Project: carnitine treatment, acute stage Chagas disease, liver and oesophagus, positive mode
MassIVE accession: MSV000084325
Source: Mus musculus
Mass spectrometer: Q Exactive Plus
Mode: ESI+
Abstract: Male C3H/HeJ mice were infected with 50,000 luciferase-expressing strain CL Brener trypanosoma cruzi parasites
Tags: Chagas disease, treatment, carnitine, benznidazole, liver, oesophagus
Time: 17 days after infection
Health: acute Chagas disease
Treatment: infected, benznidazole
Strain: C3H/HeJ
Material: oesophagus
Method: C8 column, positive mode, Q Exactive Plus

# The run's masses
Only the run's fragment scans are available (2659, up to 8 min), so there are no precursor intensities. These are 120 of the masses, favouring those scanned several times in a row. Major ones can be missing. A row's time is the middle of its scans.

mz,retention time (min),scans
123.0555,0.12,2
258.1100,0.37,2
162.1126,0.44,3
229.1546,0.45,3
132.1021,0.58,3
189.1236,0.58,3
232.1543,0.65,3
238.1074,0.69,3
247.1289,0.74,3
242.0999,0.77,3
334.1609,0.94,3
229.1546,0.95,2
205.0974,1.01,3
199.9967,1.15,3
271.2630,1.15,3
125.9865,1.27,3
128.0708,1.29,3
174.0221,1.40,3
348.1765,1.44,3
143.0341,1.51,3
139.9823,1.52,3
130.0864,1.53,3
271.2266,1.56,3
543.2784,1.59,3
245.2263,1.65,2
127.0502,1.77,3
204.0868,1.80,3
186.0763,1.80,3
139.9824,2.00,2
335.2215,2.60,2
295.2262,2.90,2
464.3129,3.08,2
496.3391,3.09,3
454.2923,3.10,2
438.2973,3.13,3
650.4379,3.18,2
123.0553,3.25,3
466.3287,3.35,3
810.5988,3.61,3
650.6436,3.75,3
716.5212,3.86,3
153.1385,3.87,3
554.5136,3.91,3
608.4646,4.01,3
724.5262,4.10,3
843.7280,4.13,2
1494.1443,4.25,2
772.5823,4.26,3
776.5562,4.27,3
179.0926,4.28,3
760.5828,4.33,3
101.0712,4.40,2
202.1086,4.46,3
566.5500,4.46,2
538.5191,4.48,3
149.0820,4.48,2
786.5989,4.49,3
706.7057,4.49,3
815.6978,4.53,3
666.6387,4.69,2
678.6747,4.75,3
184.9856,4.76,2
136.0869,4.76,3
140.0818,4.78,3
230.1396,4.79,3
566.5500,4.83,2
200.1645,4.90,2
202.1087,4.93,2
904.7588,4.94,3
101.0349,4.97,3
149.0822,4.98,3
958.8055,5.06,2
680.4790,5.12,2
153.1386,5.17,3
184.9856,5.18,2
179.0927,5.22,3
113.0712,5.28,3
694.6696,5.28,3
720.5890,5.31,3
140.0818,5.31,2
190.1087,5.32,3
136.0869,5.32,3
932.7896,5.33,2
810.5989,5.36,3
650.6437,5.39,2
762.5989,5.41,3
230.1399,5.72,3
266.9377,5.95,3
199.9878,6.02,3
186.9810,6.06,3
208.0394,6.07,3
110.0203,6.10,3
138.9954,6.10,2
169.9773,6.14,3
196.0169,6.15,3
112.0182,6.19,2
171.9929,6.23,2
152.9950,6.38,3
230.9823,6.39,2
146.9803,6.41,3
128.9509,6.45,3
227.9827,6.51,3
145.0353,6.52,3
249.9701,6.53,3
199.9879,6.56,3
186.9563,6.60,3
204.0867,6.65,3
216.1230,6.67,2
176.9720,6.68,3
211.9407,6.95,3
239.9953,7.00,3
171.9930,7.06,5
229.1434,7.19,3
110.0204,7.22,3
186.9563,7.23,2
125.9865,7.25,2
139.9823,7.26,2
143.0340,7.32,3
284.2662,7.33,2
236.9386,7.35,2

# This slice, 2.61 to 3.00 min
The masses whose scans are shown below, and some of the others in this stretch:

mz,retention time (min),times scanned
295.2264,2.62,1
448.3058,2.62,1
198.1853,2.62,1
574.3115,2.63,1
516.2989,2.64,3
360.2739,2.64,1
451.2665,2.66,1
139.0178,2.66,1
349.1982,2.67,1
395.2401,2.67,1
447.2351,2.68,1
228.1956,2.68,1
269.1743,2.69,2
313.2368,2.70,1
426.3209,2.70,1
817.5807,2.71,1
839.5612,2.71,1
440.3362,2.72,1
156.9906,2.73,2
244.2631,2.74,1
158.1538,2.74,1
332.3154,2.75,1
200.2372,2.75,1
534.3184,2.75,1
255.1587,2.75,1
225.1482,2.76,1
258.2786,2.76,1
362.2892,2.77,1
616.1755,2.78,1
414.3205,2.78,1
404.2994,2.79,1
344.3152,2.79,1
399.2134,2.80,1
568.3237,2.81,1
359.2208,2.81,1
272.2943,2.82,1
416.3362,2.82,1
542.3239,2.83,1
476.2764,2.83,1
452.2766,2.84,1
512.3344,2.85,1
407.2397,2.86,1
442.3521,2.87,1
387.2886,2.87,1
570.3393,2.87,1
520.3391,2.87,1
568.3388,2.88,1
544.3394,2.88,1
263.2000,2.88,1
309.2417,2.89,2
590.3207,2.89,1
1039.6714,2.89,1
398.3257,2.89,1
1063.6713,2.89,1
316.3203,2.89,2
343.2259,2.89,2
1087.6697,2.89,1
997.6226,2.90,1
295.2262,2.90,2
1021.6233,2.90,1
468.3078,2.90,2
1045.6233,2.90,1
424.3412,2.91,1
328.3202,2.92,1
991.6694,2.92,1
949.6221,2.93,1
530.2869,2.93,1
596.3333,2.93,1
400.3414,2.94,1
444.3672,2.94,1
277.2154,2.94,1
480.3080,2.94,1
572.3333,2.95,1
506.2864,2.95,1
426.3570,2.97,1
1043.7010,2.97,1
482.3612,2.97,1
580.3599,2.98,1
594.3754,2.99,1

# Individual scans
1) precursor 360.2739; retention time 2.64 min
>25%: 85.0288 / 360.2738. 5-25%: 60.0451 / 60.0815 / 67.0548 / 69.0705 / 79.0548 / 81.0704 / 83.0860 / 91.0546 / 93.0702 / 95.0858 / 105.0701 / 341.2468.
[M+H]+ of CAR 12:0;O, C19H37NO5 (rule-based lipid annotation).
Peak formulas, by exact mass: m/z 60.0451 C2H6NO+ | m/z 60.0815 C3H10N+ | m/z 67.0548 C5H7+ | m/z 69.0705 C5H9+ | m/z 79.0548 C6H7+ | m/z 81.0704 C6H9+ | m/z 83.0860 C6H11+ | m/z 85.0288 C4H5O2+ | m/z 91.0546 C7H7+ | m/z 93.0702 C7H9+ | m/z 95.0858 C7H11+ | m/z 105.0701 C8H9+ | m/z 360.2738 precursor

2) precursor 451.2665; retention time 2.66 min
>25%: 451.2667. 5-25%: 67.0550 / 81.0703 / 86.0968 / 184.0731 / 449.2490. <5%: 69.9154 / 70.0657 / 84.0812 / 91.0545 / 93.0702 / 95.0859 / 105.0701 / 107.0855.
By mass alone: 107.0855 C8H11+, 105.0701 C8H9+, 95.0859 C7H11+, 93.0702 C7H9+, 91.0545 C7H7+, 86.0968 C5H12N+, 84.0812 C5H10N+, 81.0703 C6H9+, 70.0657 C4H8N+, 67.0550 C5H7+. Often a marker: 91.0545 (benzyl or tropylium), 84.0812 (lysine or pipecolate immonium), 70.0657 (proline immonium); isomers are possible.

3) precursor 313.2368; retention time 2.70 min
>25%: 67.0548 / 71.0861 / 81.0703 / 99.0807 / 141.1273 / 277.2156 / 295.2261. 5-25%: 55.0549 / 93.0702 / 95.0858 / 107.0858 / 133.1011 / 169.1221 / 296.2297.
Level 3: related to FA 18:2;O, with +O (+15.9949 Da). Likely C18H32O4, observed as [M+H]+. The scaffold is a hypothesis.
Peak formulas, by exact mass: m/z 55.0549 C4H7+ | m/z 67.0548 C5H7+ | m/z 71.0861 C5H11+ | m/z 81.0703 C6H9+ | m/z 93.0702 C7H9+ | m/z 95.0858 C7H11+ | m/z 99.0807 C6H11O+ | m/z 107.0858 C8H11+ | m/z 133.1011 C10H13+ | m/z 169.1221 C10H17O2+ | m/z 277.2156 C18H29O2+ loss of 2 H2O | m/z 295.2261 C18H31O3+ loss of H2O

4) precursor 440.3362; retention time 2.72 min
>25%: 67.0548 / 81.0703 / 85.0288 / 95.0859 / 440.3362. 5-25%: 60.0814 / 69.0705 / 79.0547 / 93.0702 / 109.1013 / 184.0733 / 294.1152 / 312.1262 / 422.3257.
Lipid: CAR 18:2;O (C25H45NO5, [M+H]+).
Peak formulas, by exact mass: m/z 60.0814 C3H10N+ | m/z 67.0548 C5H7+ | m/z 69.0705 C5H9+ | m/z 79.0547 C6H7+ | m/z 81.0703 C6H9+ | m/z 85.0288 C4H5O2+ | m/z 93.0702 C7H9+ | m/z 95.0859 C7H11+ | m/z 109.1013 C8H13+ | m/z 422.3257 C25H44NO4+ loss of H2O | m/z 440.3362 precursor

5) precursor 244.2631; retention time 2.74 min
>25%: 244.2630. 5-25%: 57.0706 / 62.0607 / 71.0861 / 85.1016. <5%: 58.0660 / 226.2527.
Likely formula C15H33NO ([M+H]+, ion C15H34NO+). (p = 0.99).
Ranked candidates for C15H33NO [M+H]+: 2-(tridecan-2-ylamino)ethanol, CCCCCCCCCCCC(C)NCCO, p=0.16 | none of these, p=0.84
Peak formulas, by exact mass: m/z 57.0706 C4H9+ | m/z 58.0660 C3H8N+ | m/z 62.0607 C2H8NO+ | m/z 71.0861 C5H11+ | m/z 85.1016 C6H13+ | m/z 226.2527 C15H32N+ loss of H2O | m/z 244.2630 precursor

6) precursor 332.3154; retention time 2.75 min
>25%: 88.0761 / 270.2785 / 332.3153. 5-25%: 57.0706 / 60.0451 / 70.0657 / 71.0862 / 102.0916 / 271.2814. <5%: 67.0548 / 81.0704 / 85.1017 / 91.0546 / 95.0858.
Ion formula probably C19H42NO3+. (p = 0.75).
Peak formulas, by exact mass: m/z 57.0706 C4H9+ | m/z 67.0548 C5H7+ | m/z 71.0862 C5H11+ | m/z 81.0704 C6H9+ | m/z 85.1017 C6H13+ | m/z 91.0546 C7H7+ | m/z 95.0858 C7H11+ | m/z 270.2785 C17H36NO+ loss of C2H6O2 | m/z 332.3153 precursor

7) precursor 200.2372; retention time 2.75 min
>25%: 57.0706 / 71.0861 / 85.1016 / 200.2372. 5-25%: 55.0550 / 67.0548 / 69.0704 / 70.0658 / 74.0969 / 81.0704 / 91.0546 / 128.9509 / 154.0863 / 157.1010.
Ion formula C13H30N+; adduct and structure open. (p = 0.99).
Peak formulas, by exact mass: m/z 55.0550 C4H7+ | m/z 57.0706 C4H9+ | m/z 69.0704 C5H9+ | m/z 71.0861 C5H11+ | m/z 74.0969 C4H12N+ | m/z 85.1016 C6H13+ | m/z 200.2372 precursor

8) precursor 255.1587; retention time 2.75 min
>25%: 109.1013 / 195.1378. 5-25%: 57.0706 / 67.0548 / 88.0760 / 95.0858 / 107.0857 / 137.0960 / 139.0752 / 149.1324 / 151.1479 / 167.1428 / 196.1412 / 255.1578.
Ion formula C14H23O4+; adduct and structure open. (p = 0.99).
Peak formulas, by exact mass: m/z 57.0706 C4H9+ | m/z 67.0548 C5H7+ | m/z 95.0858 C7H11+ | m/z 107.0857 C8H11+ | m/z 109.1013 C8H13+ | m/z 137.0960 C9H13O+ | m/z 139.0752 C8H11O2+ | m/z 149.1324 C11H17+ | m/z 151.1479 C11H19+ | m/z 167.1428 C11H19O+ loss of C3H4O3 | m/z 195.1378 C12H19O2+ loss of C2H4O2 | m/z 255.1578 precursor

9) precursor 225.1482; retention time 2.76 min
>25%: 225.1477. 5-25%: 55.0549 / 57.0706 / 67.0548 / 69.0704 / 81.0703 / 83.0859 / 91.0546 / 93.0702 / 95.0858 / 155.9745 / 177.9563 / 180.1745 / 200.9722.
Ion formula probably C13H21O3+. (p = 0.85).
Peak formulas, by exact mass: m/z 55.0549 C4H7+ | m/z 57.0706 C4H9+ | m/z 67.0548 C5H7+ | m/z 69.0704 C5H9+ | m/z 81.0703 C6H9+ | m/z 83.0859 C6H11+ | m/z 91.0546 C7H7+ | m/z 93.0702 C7H9+ | m/z 95.0858 C7H11+ | m/z 225.1477 precursor

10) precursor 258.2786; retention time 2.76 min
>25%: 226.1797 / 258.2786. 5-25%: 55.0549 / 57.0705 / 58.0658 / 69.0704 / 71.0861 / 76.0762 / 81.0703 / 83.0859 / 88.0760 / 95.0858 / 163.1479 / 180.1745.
Ion formula probably C16H36NO+. (p = 0.69).
Peak formulas, by exact mass: m/z 55.0549 C4H7+ | m/z 57.0705 C4H9+ | m/z 58.0658 C3H8N+ | m/z 69.0704 C5H9+ | m/z 71.0861 C5H11+ | m/z 76.0762 C3H10NO+ | m/z 81.0703 C6H9+ | m/z 83.0859 C6H11+ | m/z 88.0760 C4H10NO+ | m/z 95.0858 C7H11+ | m/z 258.2786 precursor

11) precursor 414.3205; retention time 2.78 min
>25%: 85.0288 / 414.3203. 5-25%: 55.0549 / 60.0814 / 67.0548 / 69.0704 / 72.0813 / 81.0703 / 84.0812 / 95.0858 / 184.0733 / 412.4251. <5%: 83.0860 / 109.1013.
Fragments are those of a acylcarnitine. Mass fits CAR 16:1;O, C23H43NO5, as [M+H]+.
Peak formulas, by exact mass: m/z 55.0549 C4H7+ | m/z 60.0814 C3H10N+ | m/z 67.0548 C5H7+ | m/z 69.0704 C5H9+ | m/z 72.0813 C4H10N+ | m/z 81.0703 C6H9+ | m/z 83.0860 C6H11+ | m/z 84.0812 C5H10N+ | m/z 85.0288 C4H5O2+ | m/z 95.0858 C7H11+ | m/z 109.1013 C8H13+ | m/z 414.3203 precursor

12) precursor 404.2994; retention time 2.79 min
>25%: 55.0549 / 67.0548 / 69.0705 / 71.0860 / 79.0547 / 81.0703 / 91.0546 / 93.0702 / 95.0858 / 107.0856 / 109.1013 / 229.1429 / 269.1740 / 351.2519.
Likely formula C21H38O6 ([M+NH4]+, ion C21H42NO6+). (p = 0.96).
Peak formulas, by exact mass: m/z 55.0549 C4H7+ | m/z 67.0548 C5H7+ | m/z 69.0705 C5H9+ | m/z 71.0860 C5H11+ | m/z 79.0547 C6H7+ | m/z 81.0703 C6H9+ | m/z 91.0546 C7H7+ | m/z 93.0702 C7H9+ | m/z 95.0858 C7H11+ | m/z 107.0856 C8H11+ | m/z 109.1013 C8H13+ | m/z 229.1429 C12H21O4+

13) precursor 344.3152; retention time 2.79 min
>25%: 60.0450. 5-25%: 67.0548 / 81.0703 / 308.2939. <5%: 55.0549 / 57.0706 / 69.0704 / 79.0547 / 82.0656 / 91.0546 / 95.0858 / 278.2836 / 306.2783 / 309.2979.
Likely formula C20H41NO3 ([M+H]+, ion C20H42NO3+). (p = 0.97).
Peak formulas, by exact mass: m/z 57.0706 C4H9+ | m/z 60.0450 C2H6NO+ | m/z 67.0548 C5H7+ | m/z 81.0703 C6H9+ | m/z 95.0858 C7H11+

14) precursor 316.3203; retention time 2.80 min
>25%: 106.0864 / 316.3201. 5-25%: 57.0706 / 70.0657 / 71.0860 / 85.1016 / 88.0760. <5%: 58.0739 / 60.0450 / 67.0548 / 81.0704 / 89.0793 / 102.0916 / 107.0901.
Ion formula C19H42NO2+; adduct and structure open. (p = 1.00).
Peak formulas, by exact mass: m/z 57.0706 C4H9+ | m/z 71.0860 C5H11+ | m/z 85.1016 C6H13+ | m/z 316.3201 precursor

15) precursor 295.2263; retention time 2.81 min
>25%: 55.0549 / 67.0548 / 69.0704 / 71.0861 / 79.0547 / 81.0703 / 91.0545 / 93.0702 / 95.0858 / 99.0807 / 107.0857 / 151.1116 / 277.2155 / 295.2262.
Ion formula C18H31O3+; adduct and structure open. (p = 1.00).
Peak formulas, by exact mass: m/z 55.0549 C4H7+ | m/z 67.0548 C5H7+ | m/z 69.0704 C5H9+ | m/z 71.0861 C5H11+ | m/z 79.0547 C6H7+ | m/z 81.0703 C6H9+ | m/z 91.0545 C7H7+ | m/z 93.0702 C7H9+ | m/z 95.0858 C7H11+ | m/z 99.0807 C6H11O+ | m/z 107.0857 C8H11+ | m/z 151.1116 C10H15O+ | m/z 295.2262 precursor

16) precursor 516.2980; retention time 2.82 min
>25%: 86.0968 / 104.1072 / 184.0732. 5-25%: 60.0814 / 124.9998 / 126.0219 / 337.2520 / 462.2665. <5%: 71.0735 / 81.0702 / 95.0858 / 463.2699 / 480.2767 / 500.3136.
Mass differences fit 3 H2O to 462.2665. By mass alone: 104.1072 C5H14NO+, 86.0968 C5H12N+, 60.0814 C3H10N+. Often a marker: 104.1072 (choline); isomers are possible.

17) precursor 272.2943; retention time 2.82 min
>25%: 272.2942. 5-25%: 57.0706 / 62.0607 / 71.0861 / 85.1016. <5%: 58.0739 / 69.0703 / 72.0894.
Ion formula C17H38NO+; adduct and structure open. (p = 1.00).
Peak formulas, by exact mass: m/z 57.0706 C4H9+ | m/z 62.0607 C2H8NO+ | m/z 71.0861 C5H11+ | m/z 85.1016 C6H13+ | m/z 272.2942 precursor

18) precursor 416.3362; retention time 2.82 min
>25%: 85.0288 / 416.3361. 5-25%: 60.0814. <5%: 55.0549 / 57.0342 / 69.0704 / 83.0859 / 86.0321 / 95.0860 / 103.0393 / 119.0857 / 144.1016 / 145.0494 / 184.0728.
acylcarnitine; CAR 16:0;O; C23H45NO5; [M+H]+.
Peak formulas, by exact mass: m/z 60.0814 C3H10N+ | m/z 85.0288 C4H5O2+ | m/z 416.3361 precursor

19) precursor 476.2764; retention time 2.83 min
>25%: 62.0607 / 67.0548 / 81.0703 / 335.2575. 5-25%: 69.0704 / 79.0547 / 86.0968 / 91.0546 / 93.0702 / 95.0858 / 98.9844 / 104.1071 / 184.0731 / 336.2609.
Ion formula C23H43NO7P+; adduct and structure open. (p = 1.00). Class: Glycerophospholipids.
Peak formulas, by exact mass: m/z 62.0607 C2H8NO+ | m/z 67.0548 C5H7+ | m/z 69.0704 C5H9+ | m/z 79.0547 C6H7+ | m/z 81.0703 C6H9+ | m/z 86.0968 C5H12N+ | m/z 91.0546 C7H7+ | m/z 93.0702 C7H9+ | m/z 95.0858 C7H11+ | m/z 98.9844 H4O4P+ | m/z 104.1071 C5H14NO+ | m/z 184.0731 C5H15NO4P+ | m/z 335.2575 C21H35O3+

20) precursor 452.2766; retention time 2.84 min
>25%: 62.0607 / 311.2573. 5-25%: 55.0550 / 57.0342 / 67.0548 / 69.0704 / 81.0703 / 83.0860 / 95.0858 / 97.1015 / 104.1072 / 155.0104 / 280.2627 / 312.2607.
Comes out with scan 11, and the two masses fit one molecule, C23H43NO5, as [M+H]+ there and [M+K]+ here. Without that clue: Ion formula C21H43NO7P+; adduct and structure open. (p = 1.00). Class: Glycerophospholipids.
Peak formulas, by exact mass: m/z 55.0550 C4H7+ | m/z 57.0342 C3H5O+ | m/z 62.0607 C2H8NO+ | m/z 67.0548 C5H7+ | m/z 69.0704 C5H9+ | m/z 81.0703 C6H9+ | m/z 83.0860 C6H11+ | m/z 95.0858 C7H11+ | m/z 97.1015 C7H13+ | m/z 104.1072 C5H14NO+ | m/z 155.0104 C3H8O5P+

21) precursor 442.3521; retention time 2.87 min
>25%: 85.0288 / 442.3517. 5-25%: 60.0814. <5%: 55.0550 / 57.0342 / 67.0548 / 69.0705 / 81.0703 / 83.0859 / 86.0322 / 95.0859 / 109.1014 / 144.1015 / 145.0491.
acylcarnitine; CAR 18:1;O; C25H47NO5; [M+H]+.
Peak formulas, by exact mass: m/z 60.0814 C3H10N+ | m/z 85.0288 C4H5O2+ | m/z 442.3517 precursor

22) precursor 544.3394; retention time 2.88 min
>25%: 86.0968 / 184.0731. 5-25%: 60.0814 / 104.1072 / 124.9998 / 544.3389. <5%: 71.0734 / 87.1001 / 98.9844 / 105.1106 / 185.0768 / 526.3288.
Fragments are those of a lysophosphatidylcholine. Mass fits LPC 20:4, C28H50NO7P, as [M+H]+.
Peak formulas, by exact mass: m/z 60.0814 C3H10N+ | m/z 86.0968 C5H12N+ | m/z 104.1072 C5H14NO+ | m/z 124.9998 C2H6O4P+ | m/z 184.0731 C5H15NO4P+ | m/z 544.3389 precursor

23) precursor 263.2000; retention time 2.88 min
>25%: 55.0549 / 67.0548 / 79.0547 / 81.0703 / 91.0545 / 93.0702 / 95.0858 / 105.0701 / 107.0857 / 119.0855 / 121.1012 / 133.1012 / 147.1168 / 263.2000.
Ion formula C17H27O2+; adduct and structure open. (p = 1.00).
Peak formulas, by exact mass: m/z 55.0549 C4H7+ | m/z 67.0548 C5H7+ | m/z 79.0547 C6H7+ | m/z 81.0703 C6H9+ | m/z 91.0545 C7H7+ | m/z 93.0702 C7H9+ | m/z 95.0858 C7H11+ | m/z 105.0701 C8H9+ | m/z 107.0857 C8H11+ | m/z 119.0855 C9H11+ | m/z 121.1012 C9H13+ | m/z 133.1012 C10H13+ | m/z 147.1168 C11H15+ | m/z 263.2000 precursor

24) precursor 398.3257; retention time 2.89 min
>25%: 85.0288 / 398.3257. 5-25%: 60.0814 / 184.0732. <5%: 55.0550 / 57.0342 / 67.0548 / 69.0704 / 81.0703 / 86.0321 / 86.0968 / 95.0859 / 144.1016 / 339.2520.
Fragments are those of a acylcarnitine. Mass fits CAR 16:1, C23H43NO4, as [M+H]+.
Peak formulas, by exact mass: m/z 60.0814 C3H10N+ | m/z 81.0703 C6H9+ | m/z 85.0288 C4H5O2+ | m/z 398.3257 precursor

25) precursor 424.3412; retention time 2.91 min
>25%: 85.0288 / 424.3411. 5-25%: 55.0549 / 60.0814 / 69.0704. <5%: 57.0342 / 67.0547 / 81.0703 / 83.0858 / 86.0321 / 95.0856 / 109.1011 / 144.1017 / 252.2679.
Ion formula C25H46NO4+; adduct and structure open. (p = 1.00). Class: Fatty Acyls.
Peak formulas, by exact mass: m/z 55.0549 C4H7+ | m/z 60.0814 C3H10N+ | m/z 69.0704 C5H9+ | m/z 81.0703 C6H9+ | m/z 85.0288 C4H5O2+ | m/z 95.0856 C7H11+ | m/z 424.3411 precursor

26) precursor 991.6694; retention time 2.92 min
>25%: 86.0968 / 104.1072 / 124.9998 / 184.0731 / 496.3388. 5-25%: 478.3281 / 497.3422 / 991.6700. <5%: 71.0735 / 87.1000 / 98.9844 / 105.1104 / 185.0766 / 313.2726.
Ion formula C48H101N2O14P2+; adduct and structure open. (p = 0.98). Class: Glycerophospholipids.
Peak formulas, by exact mass: m/z 86.0968 C5H12N+ | m/z 104.1072 C5H14NO+ | m/z 124.9998 C2H6O4P+ | m/z 184.0731 C5H15NO4P+ | m/z 478.3281 C24H49NO6P+ | m/z 991.6700 precursor

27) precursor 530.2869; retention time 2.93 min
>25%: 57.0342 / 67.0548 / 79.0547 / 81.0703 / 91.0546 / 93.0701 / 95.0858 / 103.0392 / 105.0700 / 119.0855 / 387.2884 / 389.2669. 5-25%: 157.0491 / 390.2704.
Ion formula C26H45NO8P+; adduct and structure open. (p = 0.92). Class: Glycerophospholipids.
Peak formulas, by exact mass: m/z 57.0342 C3H5O+ | m/z 67.0548 C5H7+ | m/z 79.0547 C6H7+ | m/z 81.0703 C6H9+ | m/z 91.0546 C7H7+ | m/z 93.0701 C7H9+ | m/z 95.0858 C7H11+ | m/z 103.0392 C4H7O3+ | m/z 105.0700 C8H9+ | m/z 119.0855 C9H11+ | m/z 157.0491 C7H9O4+

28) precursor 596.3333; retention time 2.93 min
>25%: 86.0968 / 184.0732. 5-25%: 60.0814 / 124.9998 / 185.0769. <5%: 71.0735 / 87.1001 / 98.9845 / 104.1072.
By mass alone: 86.0968 C5H12N+, 60.0814 C3H10N+.

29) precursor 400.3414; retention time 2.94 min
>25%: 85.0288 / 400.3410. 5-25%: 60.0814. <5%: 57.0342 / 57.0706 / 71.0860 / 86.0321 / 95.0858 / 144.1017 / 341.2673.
Ion formula C23H46NO4+; adduct and structure open. (p = 1.00). Class: Fatty Acyls.
Peak formulas, by exact mass: m/z 60.0814 C3H10N+ | m/z 85.0288 C4H5O2+ | m/z 400.3410 precursor

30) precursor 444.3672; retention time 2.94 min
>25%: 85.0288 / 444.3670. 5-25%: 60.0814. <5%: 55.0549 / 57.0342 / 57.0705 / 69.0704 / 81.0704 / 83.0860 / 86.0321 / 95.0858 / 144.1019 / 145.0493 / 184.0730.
acylcarnitine; CAR 18:0;O; C25H49NO5; [M+H]+.
Peak formulas, by exact mass: m/z 60.0814 C3H10N+ | m/z 85.0288 C4H5O2+ | m/z 444.3670 precursor

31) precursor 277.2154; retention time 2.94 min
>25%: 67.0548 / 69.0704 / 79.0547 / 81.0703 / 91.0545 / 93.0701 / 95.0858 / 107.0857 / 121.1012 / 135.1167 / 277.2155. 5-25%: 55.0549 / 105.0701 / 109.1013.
Ion formula C18H29O2+; adduct and structure open. (p = 1.00).
Peak formulas, by exact mass: m/z 55.0549 C4H7+ | m/z 67.0548 C5H7+ | m/z 69.0704 C5H9+ | m/z 79.0547 C6H7+ | m/z 81.0703 C6H9+ | m/z 91.0545 C7H7+ | m/z 93.0701 C7H9+ | m/z 95.0858 C7H11+ | m/z 105.0701 C8H9+ | m/z 107.0857 C8H11+ | m/z 109.1013 C8H13+ | m/z 121.1012 C9H13+ | m/z 135.1167 C10H15+ | m/z 277.2155 precursor

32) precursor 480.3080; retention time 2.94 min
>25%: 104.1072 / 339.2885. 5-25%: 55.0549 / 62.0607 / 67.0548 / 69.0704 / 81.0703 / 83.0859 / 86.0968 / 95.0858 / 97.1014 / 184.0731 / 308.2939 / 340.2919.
Appears at about the same time as scan 21, and together they fit one molecule, C25H47NO5, as [M+H]+ there and [M+K]+ here. From this scan alone: Ion formula C23H47NO7P+; adduct and structure open. (p = 1.00). Class: Glycerophospholipids.
Peak formulas, by exact mass: m/z 55.0549 C4H7+ | m/z 62.0607 C2H8NO+ | m/z 67.0548 C5H7+ | m/z 69.0704 C5H9+ | m/z 81.0703 C6H9+ | m/z 83.0859 C6H11+ | m/z 86.0968 C5H12N+ | m/z 95.0858 C7H11+ | m/z 97.1014 C7H13+ | m/z 104.1072 C5H14NO+ | m/z 184.0731 C5H15NO4P+

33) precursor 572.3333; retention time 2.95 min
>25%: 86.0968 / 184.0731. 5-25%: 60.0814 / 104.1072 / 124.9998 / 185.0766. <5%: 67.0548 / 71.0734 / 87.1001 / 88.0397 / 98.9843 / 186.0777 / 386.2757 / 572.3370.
By mass alone: 104.1072 C5H14NO+, 86.0968 C5H12N+, 60.0814 C3H10N+.

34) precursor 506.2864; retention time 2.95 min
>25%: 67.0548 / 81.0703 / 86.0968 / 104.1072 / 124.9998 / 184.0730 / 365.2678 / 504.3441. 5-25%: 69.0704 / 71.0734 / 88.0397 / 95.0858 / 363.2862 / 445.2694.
Ion formula probably C24H45NO8P+. (p = 0.53).
Peak formulas, by exact mass: m/z 67.0548 C5H7+ | m/z 69.0704 C5H9+ | m/z 81.0703 C6H9+ | m/z 86.0968 C5H12N+ | m/z 88.0397 C3H6NO2+ | m/z 95.0858 C7H11+ | m/z 104.1072 C5H14NO+ | m/z 124.9998 C2H6O4P+ | m/z 184.0730 C5H15NO4P+ | m/z 365.2678 C22H37O4+

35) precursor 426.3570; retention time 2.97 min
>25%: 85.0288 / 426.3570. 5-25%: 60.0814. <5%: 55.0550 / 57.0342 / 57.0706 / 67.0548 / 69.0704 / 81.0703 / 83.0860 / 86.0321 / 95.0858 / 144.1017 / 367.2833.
Ion formula C25H48NO4+; adduct and structure open. (p = 1.00). Class: Fatty Acyls.
Peak formulas, by exact mass: m/z 60.0814 C3H10N+ | m/z 85.0288 C4H5O2+ | m/z 426.3570 precursor

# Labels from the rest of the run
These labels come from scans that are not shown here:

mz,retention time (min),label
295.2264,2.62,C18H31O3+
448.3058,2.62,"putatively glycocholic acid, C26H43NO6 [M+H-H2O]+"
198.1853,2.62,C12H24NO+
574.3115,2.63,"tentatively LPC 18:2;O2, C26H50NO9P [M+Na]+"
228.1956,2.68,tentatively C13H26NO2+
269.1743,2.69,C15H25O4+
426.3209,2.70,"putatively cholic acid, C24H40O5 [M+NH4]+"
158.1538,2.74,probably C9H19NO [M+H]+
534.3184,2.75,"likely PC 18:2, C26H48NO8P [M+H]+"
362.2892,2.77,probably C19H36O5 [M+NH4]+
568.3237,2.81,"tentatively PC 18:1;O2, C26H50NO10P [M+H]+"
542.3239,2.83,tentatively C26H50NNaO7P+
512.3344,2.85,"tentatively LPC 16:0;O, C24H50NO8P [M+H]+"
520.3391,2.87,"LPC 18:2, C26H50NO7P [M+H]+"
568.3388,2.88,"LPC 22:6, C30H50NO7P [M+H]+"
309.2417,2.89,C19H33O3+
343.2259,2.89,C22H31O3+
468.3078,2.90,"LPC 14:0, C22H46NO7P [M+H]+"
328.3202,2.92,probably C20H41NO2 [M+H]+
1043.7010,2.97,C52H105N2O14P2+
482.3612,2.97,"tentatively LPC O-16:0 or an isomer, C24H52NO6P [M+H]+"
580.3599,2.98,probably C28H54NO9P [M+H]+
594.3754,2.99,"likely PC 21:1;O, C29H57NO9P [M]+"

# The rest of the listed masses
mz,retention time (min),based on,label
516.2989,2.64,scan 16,unassigned
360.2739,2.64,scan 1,"CAR 12:0;O, C19H37NO5 [M+H]+"
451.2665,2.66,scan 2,unassigned
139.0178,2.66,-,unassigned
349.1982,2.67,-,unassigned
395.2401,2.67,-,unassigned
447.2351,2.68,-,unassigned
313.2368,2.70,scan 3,probably C18H32O4 [M+H]+
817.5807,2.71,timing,probably [2M+H]+ of the molecule that gives 426.3209 (putatively cholic acid)
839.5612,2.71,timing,probably [2M+Na]+ of the molecule that gives 426.3209 (putatively cholic acid)
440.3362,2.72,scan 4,"CAR 18:2;O, C25H45NO5 [M+H]+"
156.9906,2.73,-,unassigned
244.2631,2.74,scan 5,probably C15H33NO [M+H]+
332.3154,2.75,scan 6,tentatively C19H42NO3+
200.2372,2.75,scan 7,C13H30N+
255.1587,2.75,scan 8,C14H23O4+
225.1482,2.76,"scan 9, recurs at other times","tentatively C13H21O3+ (perhaps background, or a peak's tail)"
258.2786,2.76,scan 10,tentatively C16H36NO+
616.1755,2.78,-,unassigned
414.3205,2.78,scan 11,"CAR 16:1;O, C23H43NO5 [M+H]+"
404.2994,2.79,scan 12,probably C21H38O6 [M+NH4]+
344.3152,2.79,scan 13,probably C20H41NO3 [M+H]+
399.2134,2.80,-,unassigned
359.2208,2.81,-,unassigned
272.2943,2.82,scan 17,C17H38NO+
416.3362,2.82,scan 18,"CAR 16:0;O, C23H45NO5 [M+H]+"
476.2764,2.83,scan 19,C23H43NO7P+
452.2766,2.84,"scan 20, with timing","C21H43NO7P+, though it may just be [M+K]+ of the molecule that gives 414.3205 (CAR 16:1;O)"
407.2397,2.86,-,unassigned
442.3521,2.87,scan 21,"CAR 18:1;O, C25H47NO5 [M+H]+"
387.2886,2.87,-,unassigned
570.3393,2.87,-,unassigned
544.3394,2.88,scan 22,"LPC 20:4, C28H50NO7P [M+H]+"
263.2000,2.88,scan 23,C17H27O2+
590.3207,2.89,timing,probably [M+Na]+ of the molecule that gives 568.3388 (LPC 22:6)
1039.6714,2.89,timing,probably [2M+H]+ of the molecule that gives 520.3391 (LPC 18:2)
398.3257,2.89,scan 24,"CAR 16:1, C23H43NO4 [M+H]+"
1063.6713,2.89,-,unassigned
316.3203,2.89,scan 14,C19H42NO2+
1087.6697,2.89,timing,probably [2M+H]+ of the molecule that gives 544.3394 (LPC 20:4)
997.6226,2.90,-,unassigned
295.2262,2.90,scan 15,C18H31O3+
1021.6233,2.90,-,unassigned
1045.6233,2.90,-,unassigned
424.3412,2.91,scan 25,C25H46NO4+
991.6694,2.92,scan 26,C48H101N2O14P2+
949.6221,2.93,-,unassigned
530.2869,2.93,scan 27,C26H45NO8P+
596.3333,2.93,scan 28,unassigned
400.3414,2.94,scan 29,C23H46NO4+
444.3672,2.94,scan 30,"CAR 18:0;O, C25H49NO5 [M+H]+"
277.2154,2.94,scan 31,C18H29O2+
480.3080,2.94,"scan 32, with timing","C23H47NO7P+, though it may just be [M+K]+ of the molecule that gives 442.3521 (CAR 18:1;O)"
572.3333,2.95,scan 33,unassigned
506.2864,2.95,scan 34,tentatively C24H45NO8P+
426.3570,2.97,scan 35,C25H48NO4+

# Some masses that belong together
- At 2.70 min, 3 masses probably come from one molecule, putatively cholic acid (C24H40O5): 426.3209 [M+NH4]+, 817.5807 [2M+H]+ and 839.5612 [2M+Na]+.
- At 2.87 min, 2 masses probably come from one molecule, LPC 18:2 (C26H50NO7P): 520.3391 [M+H]+ and 1039.6714 [2M+H]+.
- At 2.88 min, 2 masses probably come from one molecule, LPC 22:6 (C30H50NO7P): 568.3388 [M+H]+ and 590.3207 [M+Na]+.
- At 2.88 min, 2 masses probably come from one molecule, LPC 20:4 (C28H50NO7P): 544.3394 [M+H]+ and 1087.6697 [2M+H]+.